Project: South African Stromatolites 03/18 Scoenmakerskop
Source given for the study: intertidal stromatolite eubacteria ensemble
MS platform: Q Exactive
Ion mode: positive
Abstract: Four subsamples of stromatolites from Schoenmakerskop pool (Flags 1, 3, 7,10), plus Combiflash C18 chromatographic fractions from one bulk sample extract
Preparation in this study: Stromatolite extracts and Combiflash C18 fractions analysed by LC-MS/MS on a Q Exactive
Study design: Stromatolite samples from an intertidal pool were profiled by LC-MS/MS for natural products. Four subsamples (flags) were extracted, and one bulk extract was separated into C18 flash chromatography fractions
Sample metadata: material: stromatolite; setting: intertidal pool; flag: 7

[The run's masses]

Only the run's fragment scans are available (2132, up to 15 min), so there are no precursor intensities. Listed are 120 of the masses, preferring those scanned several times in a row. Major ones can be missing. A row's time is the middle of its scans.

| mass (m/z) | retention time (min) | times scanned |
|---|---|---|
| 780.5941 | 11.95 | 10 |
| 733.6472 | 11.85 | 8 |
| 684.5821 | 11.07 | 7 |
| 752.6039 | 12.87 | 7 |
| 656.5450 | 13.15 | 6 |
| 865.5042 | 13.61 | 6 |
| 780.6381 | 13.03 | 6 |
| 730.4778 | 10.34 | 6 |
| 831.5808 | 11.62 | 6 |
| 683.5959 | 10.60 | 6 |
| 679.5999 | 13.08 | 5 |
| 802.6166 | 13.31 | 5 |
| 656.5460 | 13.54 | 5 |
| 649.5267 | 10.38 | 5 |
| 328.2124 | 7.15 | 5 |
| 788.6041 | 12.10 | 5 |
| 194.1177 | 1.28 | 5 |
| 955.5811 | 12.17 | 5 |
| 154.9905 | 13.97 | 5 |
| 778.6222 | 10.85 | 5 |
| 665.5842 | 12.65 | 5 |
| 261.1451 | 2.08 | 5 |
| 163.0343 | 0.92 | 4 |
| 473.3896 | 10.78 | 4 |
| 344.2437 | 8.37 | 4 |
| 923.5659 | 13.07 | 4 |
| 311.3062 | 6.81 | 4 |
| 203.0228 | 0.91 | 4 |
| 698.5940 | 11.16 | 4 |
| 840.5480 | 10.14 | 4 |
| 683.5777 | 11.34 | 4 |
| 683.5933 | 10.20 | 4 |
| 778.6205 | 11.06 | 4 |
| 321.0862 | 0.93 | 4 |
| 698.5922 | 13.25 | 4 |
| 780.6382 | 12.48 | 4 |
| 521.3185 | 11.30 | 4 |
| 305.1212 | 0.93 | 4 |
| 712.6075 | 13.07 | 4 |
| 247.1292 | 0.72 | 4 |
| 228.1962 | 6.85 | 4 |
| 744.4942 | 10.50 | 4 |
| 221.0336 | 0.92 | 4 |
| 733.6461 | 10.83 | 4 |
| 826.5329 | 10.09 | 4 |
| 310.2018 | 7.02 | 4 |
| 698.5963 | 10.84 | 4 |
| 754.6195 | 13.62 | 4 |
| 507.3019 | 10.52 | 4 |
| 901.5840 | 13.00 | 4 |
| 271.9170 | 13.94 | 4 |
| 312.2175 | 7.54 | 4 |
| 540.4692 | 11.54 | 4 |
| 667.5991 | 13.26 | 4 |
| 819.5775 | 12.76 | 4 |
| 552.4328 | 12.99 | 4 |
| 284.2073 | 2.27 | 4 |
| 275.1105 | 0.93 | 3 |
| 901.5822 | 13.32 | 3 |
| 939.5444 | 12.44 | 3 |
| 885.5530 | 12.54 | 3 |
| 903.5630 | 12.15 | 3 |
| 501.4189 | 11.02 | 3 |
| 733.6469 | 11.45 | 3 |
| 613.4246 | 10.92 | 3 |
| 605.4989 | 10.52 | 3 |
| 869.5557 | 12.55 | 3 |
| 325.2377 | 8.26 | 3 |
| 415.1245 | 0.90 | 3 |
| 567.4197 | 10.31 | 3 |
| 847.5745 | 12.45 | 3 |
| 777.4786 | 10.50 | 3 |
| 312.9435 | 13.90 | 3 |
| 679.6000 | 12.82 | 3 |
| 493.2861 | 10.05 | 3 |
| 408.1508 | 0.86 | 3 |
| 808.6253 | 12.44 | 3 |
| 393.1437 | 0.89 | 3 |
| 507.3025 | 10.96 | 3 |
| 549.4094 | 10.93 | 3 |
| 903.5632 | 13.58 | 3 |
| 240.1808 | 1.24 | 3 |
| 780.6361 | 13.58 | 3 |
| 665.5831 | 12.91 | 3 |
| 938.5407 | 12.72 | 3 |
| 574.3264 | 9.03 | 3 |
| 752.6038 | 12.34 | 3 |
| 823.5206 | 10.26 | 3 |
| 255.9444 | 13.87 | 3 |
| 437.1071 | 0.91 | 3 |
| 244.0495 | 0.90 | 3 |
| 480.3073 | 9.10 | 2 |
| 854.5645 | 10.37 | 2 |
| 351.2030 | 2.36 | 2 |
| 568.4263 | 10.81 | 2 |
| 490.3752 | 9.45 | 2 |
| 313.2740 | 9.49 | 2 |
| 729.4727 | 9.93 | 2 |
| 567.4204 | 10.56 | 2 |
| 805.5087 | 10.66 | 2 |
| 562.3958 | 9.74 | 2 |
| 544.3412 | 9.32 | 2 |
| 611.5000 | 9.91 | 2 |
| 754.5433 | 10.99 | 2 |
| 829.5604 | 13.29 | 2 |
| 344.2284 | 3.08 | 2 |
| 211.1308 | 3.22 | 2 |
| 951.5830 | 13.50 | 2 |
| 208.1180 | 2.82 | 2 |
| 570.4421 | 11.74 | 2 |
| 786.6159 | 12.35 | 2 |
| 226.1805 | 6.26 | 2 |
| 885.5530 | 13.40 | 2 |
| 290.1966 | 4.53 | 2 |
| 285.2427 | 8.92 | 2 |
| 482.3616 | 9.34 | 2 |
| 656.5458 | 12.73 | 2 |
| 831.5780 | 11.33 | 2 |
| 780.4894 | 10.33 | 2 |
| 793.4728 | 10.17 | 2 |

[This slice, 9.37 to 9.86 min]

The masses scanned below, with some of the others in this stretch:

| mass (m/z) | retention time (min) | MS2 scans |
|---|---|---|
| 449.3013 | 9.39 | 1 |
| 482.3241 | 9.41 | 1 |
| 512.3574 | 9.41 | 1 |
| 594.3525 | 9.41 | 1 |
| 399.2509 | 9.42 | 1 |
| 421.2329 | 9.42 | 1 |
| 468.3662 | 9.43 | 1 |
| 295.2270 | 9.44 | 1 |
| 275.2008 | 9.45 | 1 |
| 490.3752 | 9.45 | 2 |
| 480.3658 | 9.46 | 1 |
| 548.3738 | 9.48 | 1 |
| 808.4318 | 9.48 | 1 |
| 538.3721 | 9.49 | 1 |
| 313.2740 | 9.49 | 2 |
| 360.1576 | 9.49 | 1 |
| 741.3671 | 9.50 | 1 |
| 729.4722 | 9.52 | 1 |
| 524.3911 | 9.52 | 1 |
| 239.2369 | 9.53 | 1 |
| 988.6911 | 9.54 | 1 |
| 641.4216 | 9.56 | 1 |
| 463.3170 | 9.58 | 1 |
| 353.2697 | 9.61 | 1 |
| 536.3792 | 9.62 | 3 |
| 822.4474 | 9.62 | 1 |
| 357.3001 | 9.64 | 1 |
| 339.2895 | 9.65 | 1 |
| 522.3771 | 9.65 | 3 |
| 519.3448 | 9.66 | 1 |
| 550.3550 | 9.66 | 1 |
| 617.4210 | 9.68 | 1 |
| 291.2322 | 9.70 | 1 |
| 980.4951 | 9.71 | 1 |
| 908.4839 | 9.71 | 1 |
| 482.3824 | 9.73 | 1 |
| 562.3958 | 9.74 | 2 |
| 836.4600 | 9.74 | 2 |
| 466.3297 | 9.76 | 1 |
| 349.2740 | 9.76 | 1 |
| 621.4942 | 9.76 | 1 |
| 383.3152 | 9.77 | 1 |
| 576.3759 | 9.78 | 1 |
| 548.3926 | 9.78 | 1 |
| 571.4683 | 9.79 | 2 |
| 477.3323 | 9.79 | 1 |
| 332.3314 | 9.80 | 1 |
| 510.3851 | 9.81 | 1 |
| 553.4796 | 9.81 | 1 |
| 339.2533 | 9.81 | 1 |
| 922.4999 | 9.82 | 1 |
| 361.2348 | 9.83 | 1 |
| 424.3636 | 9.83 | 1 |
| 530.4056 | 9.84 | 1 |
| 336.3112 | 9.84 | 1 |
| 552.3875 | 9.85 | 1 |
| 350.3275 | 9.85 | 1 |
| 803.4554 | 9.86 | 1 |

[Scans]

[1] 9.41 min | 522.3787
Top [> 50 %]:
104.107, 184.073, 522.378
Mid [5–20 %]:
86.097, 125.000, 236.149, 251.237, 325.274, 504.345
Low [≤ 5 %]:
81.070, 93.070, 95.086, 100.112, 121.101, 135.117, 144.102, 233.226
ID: Fragments with one fitting formula: 104.107 C5H14NO+, 86.097 C5H12N+. Possible markers: 104.107 (choline). Formula: undetermined. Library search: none.

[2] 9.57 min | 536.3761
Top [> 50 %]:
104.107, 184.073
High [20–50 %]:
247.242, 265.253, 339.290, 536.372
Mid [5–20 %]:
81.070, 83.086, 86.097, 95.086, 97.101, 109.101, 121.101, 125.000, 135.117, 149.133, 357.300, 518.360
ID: Fragments with one fitting formula: 149.133 C11H17+, 135.117 C10H15+, 121.101 C9H13+, 109.101 C8H13+, 104.107 C5H14NO+, 97.101 C7H13+, 95.086 C7H11+, 86.097 C5H12N+, 83.086 C6H11+, 81.070 C6H9+. Possible markers: 104.107 (choline). Formula candidates: C31H54NO4S+, score 0.19; C34H50NO4+, score 0.09. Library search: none.

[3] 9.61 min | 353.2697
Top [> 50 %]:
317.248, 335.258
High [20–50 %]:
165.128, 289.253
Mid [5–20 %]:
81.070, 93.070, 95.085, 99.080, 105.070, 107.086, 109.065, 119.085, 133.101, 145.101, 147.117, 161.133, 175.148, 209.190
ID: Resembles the [M+H]+ spectrum of FA 18:2;O (m/z 297.2424); the precursor differs by +C3H4O. Likely C21H36O4, observed as [M+H]+. Treat the relationship as a lead only.
Fragment ions:
  81.070 = C6H9+
  93.070 = C7H9+
  95.085 = C7H11+
  99.080 = C6H11O+
  105.070 = C8H9+
  107.086 = C8H11+
  119.085 = C9H11+
  133.101 = C10H13+
  145.101 = C11H13+
  147.117 = C11H15+
  161.133 = C12H17+
  165.128 = C11H17O+
  175.148 = C13H19+
  289.253 = C20H33O+ (loss of CH2O2 + H2O)
  317.248 = C21H33O2+ (loss of 2 H2O)
  335.258 = C21H35O3+ (loss of H2O)

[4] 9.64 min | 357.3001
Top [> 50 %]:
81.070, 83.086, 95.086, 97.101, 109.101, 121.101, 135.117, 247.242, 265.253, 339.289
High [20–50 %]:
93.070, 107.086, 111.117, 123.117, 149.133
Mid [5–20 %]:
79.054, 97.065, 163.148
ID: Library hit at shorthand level: MG 18:1 | C21H40O4 | [M+H]+. Double-bond position and branching are not determined. Compound class: monoacylglycerol.
Fragment ions:
  81.070 = C6H9+
  83.086 = C6H11+
  93.070 = C7H9+
  95.086 = C7H11+
  97.065 = C6H9O+
  97.101 = C7H13+
  107.086 = C8H11+
  109.101 = C8H13+
  111.117 = C8H15+
  121.101 = C9H13+
  123.117 = C9H15+
  135.117 = C10H15+
  149.133 = C11H17+
  163.148 = C12H19+
  247.242 = C18H31+
  265.253 = C18H33O+ (loss of C3H8O3)
  339.289 = C21H39O3+ (loss of H2O)

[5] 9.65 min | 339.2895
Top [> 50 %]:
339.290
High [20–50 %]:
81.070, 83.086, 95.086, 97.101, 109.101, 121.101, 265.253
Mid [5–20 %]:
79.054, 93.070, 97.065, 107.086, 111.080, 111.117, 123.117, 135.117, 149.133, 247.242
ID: Appears at about the same time as scan 4, and together they fit one molecule, C21H40O4, as [M+H]+ there and [M+H-H2O]+ here. That would make the ion C21H39O3+.
Fragment ions:
  79.054 = C6H7+
  81.070 = C6H9+
  83.086 = C6H11+
  93.070 = C7H9+
  95.086 = C7H11+
  97.065 = C6H9O+
  97.101 = C7H13+
  107.086 = C8H11+
  109.101 = C8H13+
  111.080 = C7H11O+
  111.117 = C8H15+
  121.101 = C9H13+
  123.117 = C9H15+
  135.117 = C10H15+
  149.133 = C11H17+
  247.242 = C18H31+ (loss of C3H8O3)
  265.253 = C18H33O+ (loss of C3H6O2)
  339.290 = C21H39O3+ precursor

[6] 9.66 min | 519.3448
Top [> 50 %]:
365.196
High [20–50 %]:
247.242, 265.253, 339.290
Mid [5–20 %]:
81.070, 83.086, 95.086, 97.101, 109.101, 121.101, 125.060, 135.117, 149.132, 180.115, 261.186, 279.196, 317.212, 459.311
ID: Fragments with one fitting formula: 149.132 C11H17+, 135.117 C10H15+, 125.060 C7H9O2+, 121.101 C9H13+, 109.101 C8H13+, 97.101 C7H13+, 95.086 C7H11+, 83.086 C6H11+, 81.070 C6H9+. Formula candidates: C29H47N2O6+, score 0.13. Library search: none.

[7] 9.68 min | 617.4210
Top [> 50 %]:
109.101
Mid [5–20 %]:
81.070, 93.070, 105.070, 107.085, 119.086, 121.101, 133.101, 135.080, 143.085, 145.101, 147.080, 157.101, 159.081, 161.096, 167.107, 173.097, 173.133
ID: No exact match. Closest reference: Fucoxanthin, CC(=O)OC1CC(C)(C)C(=C=CC(C)=CC=CC(C)=CC=CC=C(C)C=CC=C(C)C(=O)CC23OC2(C)CC(O)CC3(C)C)C(C)(O)C1 ([M+H]+ 659.4306), shifted by -42.0106 (-C2H2O). Formula C40H56O5, [M+H]+. Likely change: an acetyl group removed. The link is tentative.
Fragment ions:
  81.070 = C6H9+
  93.070 = C7H9+
  105.070 = C8H9+
  107.085 = C8H11+
  109.101 = C8H13+
  119.086 = C9H11+
  121.101 = C9H13+
  133.101 = C10H13+
  135.080 = C9H11O+
  143.085 = C11H11+
  145.101 = C11H13+
  147.080 = C10H11O+
  157.101 = C12H13+
  159.081 = C11H11O+
  161.096 = C11H13O+
  173.097 = C12H13O+
  173.133 = C13H17+

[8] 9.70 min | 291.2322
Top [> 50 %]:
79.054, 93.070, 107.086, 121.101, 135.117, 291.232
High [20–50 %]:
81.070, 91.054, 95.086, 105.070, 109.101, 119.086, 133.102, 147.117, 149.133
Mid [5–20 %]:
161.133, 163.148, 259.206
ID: Ion formula C19H31O2+; adduct and structure open. (p = 1.00). Likely class: Fatty Acyls.
Fragment ions:
  79.054 = C6H7+
  81.070 = C6H9+
  91.054 = C7H7+
  93.070 = C7H9+
  95.086 = C7H11+
  105.070 = C8H9+
  107.086 = C8H11+
  109.101 = C8H13+
  119.086 = C9H11+
  121.101 = C9H13+
  133.102 = C10H13+
  135.117 = C10H15+
  147.117 = C11H15+
  149.133 = C11H17+
  161.133 = C12H17+
  163.148 = C12H19+
  259.206 = C18H27O+ (loss of CH4O)
  291.232 = C19H31O2+ precursor

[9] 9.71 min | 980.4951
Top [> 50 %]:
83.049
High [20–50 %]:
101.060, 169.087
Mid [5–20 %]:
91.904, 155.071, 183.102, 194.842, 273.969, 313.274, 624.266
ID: Fragments with one fitting formula: 169.087 C9H13O3+, 155.071 C8H11O3+, 101.060 C5H9O2+, 83.049 C5H7O+. Formula: undetermined. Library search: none.

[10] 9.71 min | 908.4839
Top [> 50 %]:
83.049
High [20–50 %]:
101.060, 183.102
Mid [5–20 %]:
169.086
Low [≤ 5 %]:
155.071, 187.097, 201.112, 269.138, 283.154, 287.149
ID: Fragments with one fitting formula: 101.060 C5H9O2+, 83.049 C5H7O+. Formula: undetermined. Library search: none.

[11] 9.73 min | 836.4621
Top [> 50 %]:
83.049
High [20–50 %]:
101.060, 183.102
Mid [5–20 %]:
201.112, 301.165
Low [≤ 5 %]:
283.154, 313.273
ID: Fragments with one fitting formula: 101.060 C5H9O2+, 83.049 C5H7O+. Formula: undetermined. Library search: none.

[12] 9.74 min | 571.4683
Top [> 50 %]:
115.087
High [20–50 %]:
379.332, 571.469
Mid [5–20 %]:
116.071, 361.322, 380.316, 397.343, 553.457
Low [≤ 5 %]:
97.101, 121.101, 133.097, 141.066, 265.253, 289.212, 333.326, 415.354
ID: Likely formula C32H62N2O6 ([M+H]+, ion C32H63N2O6+). (p = 0.99). Likely class: Carboxylic acids and derivatives.
Fragment ions:
  115.087 = C5H11N2O+
  116.071 = C5H10NO2+
  379.332 = C23H43N2O2+
  380.316 = C23H42NO3+
  397.343 = C23H45N2O3+
  553.457 = C32H61N2O5+ (loss of H2O)
  571.469 = C32H63N2O6+ precursor

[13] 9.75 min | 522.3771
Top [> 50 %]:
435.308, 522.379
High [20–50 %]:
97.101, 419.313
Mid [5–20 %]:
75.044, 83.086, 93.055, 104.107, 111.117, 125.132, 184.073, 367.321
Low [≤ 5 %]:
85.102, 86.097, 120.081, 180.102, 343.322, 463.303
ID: Best ion formula, uncertain: C28H53NNaO6+. A better scan would help confirm this. (p = 0.78).
Fragment ions:
  75.044 = C3H7O2+
  83.086 = C6H11+
  85.102 = C6H13+
  93.055 = C3H9O3+
  97.101 = C7H13+
  104.107 = C5H14NO+
  111.117 = C8H15+
  120.081 = C8H10N+
  125.132 = C9H17+
  367.321 = C23H43O3+
  419.313 = C24H44NaO4+
  435.308 = C24H44NaO5+ (loss of C4H9NO)
  463.303 = C25H44NaO6+ (loss of C3H9N)
  522.379 = C28H53NNaO6+ precursor

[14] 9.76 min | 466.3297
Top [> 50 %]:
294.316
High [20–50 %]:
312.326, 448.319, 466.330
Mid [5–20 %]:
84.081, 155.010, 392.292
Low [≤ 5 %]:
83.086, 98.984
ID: Likely formula C23H48NO6P ([M+H]+, ion C23H49NO6P+). (p = 0.97). Likely class: Glycerophospholipids.
Fragment ions:
  84.081 = C5H10N+
  155.010 = C3H8O5P+
  294.316 = C20H40N+
  312.326 = C20H42NO+
  392.292 = C20H43NO4P+ (loss of C3H6O2)
  448.319 = C23H47NO5P+ (loss of H2O)
  466.330 = C23H49NO6P+ precursor

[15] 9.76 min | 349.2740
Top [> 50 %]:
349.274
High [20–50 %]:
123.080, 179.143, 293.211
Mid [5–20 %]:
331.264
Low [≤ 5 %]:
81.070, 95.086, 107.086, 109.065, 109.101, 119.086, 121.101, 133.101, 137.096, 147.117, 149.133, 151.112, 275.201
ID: Likely formula C22H36O3 ([M+H]+, ion C22H37O3+). (p = 0.76).
Structure candidates for C22H36O3 [M+H]+, most likely first:
  12,15-Epoxy-13,14-dimethyleicosa-10,12,14-trienoic acid, CCCCCc1oc(C=CCCCCCCCCC(=O)O)c(C)c1C (0.26)
  something else (0.74)
Fragment ions:
  81.070 = C6H9+
  95.086 = C7H11+
  107.086 = C8H11+
  109.065 = C7H9O+
  109.101 = C8H13+
  119.086 = C9H11+
  121.101 = C9H13+
  123.080 = C8H11O+
  133.101 = C10H13+
  137.096 = C9H13O+
  147.117 = C11H15+
  149.133 = C11H17+
  151.112 = C10H15O+
  179.143 = C12H19O+
  275.201 = C18H27O2+ (loss of C4H10O)
  293.211 = C18H29O3+ (loss of C4H8)
  331.264 = C22H35O2+ (loss of H2O)
  349.274 = C22H37O3+ precursor

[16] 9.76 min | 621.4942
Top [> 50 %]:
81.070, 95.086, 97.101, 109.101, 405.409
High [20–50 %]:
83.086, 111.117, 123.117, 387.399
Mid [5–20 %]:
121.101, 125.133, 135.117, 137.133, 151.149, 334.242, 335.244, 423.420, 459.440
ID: Ion formula C34H69O9+; adduct and structure open. (p = 0.99). Likely class: Fatty Acyls.
Fragment ions:
  81.070 = C6H9+
  83.086 = C6H11+
  95.086 = C7H11+
  97.101 = C7H13+
  109.101 = C8H13+
  111.117 = C8H15+
  121.101 = C9H13+
  123.117 = C9H15+
  125.133 = C9H17+
  135.117 = C10H15+
  137.133 = C10H17+
  151.149 = C11H19+
  335.244 = C17H35O6+
  423.420 = C28H55O2+
  459.440 = C28H59O4+

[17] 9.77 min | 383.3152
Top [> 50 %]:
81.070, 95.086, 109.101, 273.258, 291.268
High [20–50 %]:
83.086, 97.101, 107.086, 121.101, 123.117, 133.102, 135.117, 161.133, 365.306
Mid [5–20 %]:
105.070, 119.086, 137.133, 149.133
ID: Likely formula C23H42O4 ([M+H]+, ion C23H43O4+). (p = 0.91).
Fragment ions:
  81.070 = C6H9+
  83.086 = C6H11+
  95.086 = C7H11+
  97.101 = C7H13+
  105.070 = C8H9+
  107.086 = C8H11+
  109.101 = C8H13+
  119.086 = C9H11+
  121.101 = C9H13+
  123.117 = C9H15+
  133.102 = C10H13+
  135.117 = C10H15+
  137.133 = C10H17+
  149.133 = C11H17+
  161.133 = C12H17+
  273.258 = C20H33+
  291.268 = C20H35O+ (loss of C3H8O3)
  365.306 = C23H41O3+ (loss of H2O)

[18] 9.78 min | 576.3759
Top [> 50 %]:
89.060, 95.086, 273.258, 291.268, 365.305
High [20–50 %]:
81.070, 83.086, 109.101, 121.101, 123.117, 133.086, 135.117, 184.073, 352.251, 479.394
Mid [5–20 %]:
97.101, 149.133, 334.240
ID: Likely formula C29H50O10 ([M+NH4]+, ion C29H54NO10+). (p = 0.97). Likely class: Fatty Acyls.
Fragment ions:
  81.070 = C6H9+
  83.086 = C6H11+
  89.060 = C4H9O2+
  95.086 = C7H11+
  97.101 = C7H13+
  109.101 = C8H13+
  121.101 = C9H13+
  123.117 = C9H15+
  133.086 = C6H13O3+
  135.117 = C10H15+
  149.133 = C11H17+
  273.258 = C20H33+
  291.268 = C20H35O+
  365.305 = C23H41O3+

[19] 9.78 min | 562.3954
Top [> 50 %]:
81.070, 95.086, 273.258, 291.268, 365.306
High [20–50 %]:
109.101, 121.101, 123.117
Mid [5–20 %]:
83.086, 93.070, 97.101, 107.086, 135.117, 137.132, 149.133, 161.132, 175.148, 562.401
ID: Formula candidates: C29H56NO9+, score 0.72. If C29H56NO9+: fragments: 365.306 C23H41O3+, 291.268 C20H35O+, 273.258 C20H33+, 175.148 C13H19+, 161.132 C12H17+, 149.133 C11H17+, 137.132 C10H17+, 135.117 C10H15+, 123.117 C9H15+, 121.101 C9H13+, 109.101 C8H13+, 107.086 C8H11+, 97.101 C7H13+, 95.086 C7H11+, 93.070 C7H9+, 83.086 C6H11+, 81.070 C6H9+. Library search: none.

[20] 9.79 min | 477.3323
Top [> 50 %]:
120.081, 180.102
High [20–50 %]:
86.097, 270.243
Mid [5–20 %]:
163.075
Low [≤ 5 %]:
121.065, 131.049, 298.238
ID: Likely formula C27H44N2O5 ([M+H]+, ion C27H45N2O5+). (p = 0.98).
Fragment ions:
  86.097 = C5H12N+
  120.081 = C8H10N+
  163.075 = C10H11O2+
  180.102 = C10H14NO2+
  270.243 = C16H32NO2+

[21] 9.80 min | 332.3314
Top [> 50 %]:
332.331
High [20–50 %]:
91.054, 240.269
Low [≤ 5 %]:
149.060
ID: Ion formula C23H42N+; adduct and structure open. (p = 1.00). Likely class: Benzene and substituted derivatives.
Fragment ions:
  91.054 = C7H7+
  240.269 = C16H34N+ (loss of C7H8)
  332.331 = C23H42N+ precursor

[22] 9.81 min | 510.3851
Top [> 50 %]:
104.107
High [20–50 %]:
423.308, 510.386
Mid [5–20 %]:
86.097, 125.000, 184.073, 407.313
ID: Fragments with one fitting formula: 104.107 C5H14NO+, 86.097 C5H12N+. Possible markers: 104.107 (choline). Formula: undetermined. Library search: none.

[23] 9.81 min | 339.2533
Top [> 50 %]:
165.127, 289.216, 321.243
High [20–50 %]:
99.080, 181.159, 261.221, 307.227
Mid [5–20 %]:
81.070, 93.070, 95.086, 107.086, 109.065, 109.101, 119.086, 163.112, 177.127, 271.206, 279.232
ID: Likely formula C20H34O4 ([M+H]+, ion C20H35O4+). (p = 0.99).
Fragment ions:
  81.070 = C6H9+
  93.070 = C7H9+
  95.086 = C7H11+
  99.080 = C6H11O+
  107.086 = C8H11+
  109.065 = C7H9O+
  109.101 = C8H13+
  119.086 = C9H11+
  163.112 = C11H15O+
  165.127 = C11H17O+
  177.127 = C12H17O+
  181.159 = C12H21O+
  261.221 = C18H29O+ (loss of C2H6O3)
  271.206 = C19H27O+
  279.232 = C18H31O2+ (loss of C2H4O2)
  289.216 = C19H29O2+
  307.227 = C19H31O3+ (loss of CH4O)
  321.243 = C20H33O3+ (loss of H2O)

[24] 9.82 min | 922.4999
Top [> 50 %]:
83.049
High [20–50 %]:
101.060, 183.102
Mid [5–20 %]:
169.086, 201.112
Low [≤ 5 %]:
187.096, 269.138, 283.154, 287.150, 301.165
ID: Fragments with one fitting formula: 101.060 C5H9O2+, 83.049 C5H7O+. Formula: undetermined. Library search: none.

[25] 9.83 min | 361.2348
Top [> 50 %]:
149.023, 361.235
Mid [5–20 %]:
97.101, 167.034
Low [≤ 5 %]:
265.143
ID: Comes out with scan 23, and together they fit one molecule, C20H34O4, as [M+H]+ there and [M+Na]+ here. So this ion is probably C20H34NaO4+.

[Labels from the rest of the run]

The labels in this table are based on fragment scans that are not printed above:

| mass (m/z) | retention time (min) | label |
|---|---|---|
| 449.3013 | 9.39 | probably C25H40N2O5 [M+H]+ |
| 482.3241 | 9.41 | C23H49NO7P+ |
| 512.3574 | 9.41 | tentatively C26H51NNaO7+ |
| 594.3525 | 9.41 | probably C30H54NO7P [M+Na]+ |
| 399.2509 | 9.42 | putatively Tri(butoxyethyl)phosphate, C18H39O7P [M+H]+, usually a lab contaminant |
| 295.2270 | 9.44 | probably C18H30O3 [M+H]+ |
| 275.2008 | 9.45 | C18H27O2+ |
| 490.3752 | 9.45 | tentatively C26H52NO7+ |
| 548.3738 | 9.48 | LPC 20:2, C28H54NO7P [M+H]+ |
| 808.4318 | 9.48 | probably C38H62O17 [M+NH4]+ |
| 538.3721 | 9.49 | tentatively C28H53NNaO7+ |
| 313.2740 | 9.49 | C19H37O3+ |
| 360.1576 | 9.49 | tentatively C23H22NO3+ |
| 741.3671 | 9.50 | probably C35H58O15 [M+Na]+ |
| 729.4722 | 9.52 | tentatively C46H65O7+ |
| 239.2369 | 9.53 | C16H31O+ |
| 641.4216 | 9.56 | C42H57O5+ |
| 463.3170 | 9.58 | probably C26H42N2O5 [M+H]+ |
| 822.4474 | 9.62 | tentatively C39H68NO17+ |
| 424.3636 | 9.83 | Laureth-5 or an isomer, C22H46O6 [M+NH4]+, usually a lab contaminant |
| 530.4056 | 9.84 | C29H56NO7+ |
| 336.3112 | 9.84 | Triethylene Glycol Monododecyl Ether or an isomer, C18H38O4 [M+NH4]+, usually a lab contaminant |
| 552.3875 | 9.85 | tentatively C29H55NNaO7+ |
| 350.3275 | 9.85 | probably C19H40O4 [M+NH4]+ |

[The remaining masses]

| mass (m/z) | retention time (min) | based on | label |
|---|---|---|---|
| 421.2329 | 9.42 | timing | probably [M+Na]+ of the molecule that gives 399.2509 (putatively Tri(butoxyethyl)phosphate), usually a lab contaminant |
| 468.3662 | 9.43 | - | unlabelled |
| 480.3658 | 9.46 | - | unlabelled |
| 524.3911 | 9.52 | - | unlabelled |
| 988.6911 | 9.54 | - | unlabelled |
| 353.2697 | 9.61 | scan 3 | probably C21H36O4 [M+H]+ |
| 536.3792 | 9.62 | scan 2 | unlabelled |
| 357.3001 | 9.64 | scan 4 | putatively MG 18:1, C21H40O4 [M+H]+ |
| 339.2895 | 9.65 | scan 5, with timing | probably [M+H-H2O]+ of the molecule that gives 357.3001 (putatively MG 18:1) |
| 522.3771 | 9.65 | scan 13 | tentatively C28H53NNaO6+ |
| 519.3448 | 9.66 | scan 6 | unlabelled |
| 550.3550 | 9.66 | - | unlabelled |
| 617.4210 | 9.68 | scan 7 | probably C40H56O5 [M+H]+ |
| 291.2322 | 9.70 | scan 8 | C19H31O2+ |
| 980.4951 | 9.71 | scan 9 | unlabelled |
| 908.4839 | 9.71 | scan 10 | unlabelled |
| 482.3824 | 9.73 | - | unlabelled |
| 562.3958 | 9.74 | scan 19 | unlabelled |
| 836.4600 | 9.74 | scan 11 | unlabelled |
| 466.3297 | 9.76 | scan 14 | probably C23H48NO6P [M+H]+ |
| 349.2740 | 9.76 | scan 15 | probably C22H36O3 [M+H]+ |
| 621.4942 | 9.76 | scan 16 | C34H69O9+ |
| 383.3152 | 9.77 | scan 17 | probably C23H42O4 [M+H]+ |
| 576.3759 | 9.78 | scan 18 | probably C29H50O10 [M+NH4]+ |
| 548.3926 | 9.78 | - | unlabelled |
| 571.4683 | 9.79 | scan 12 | probably C32H62N2O6 [M+H]+ |
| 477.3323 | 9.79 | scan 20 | probably C27H44N2O5 [M+H]+ |
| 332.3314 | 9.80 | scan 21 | C23H42N+ |
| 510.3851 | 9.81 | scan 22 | unlabelled |
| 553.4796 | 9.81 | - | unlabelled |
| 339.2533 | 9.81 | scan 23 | probably C20H34O4 [M+H]+ |
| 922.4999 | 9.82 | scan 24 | unlabelled |
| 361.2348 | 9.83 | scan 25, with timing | probably [M+Na]+ of the molecule that gives 339.2533 (C20H34O4) |
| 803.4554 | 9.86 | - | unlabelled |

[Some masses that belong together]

- At 9.42 min, 2 masses probably come from one molecule, putatively Tri(butoxyethyl)phosphate (C18H39O7P), usually a lab contaminant: 399.2509 [M+H]+ and 421.2329 [M+Na]+.
- At 9.64 min, 2 masses probably come from one molecule, putatively MG 18:1 (C21H40O4): 357.3001 [M+H]+ and 339.2895 [M+H-H2O]+.
- At 9.81 min, 2 masses probably come from one molecule, C20H34O4: 339.2533 [M+H]+ and 361.2348 [M+Na]+.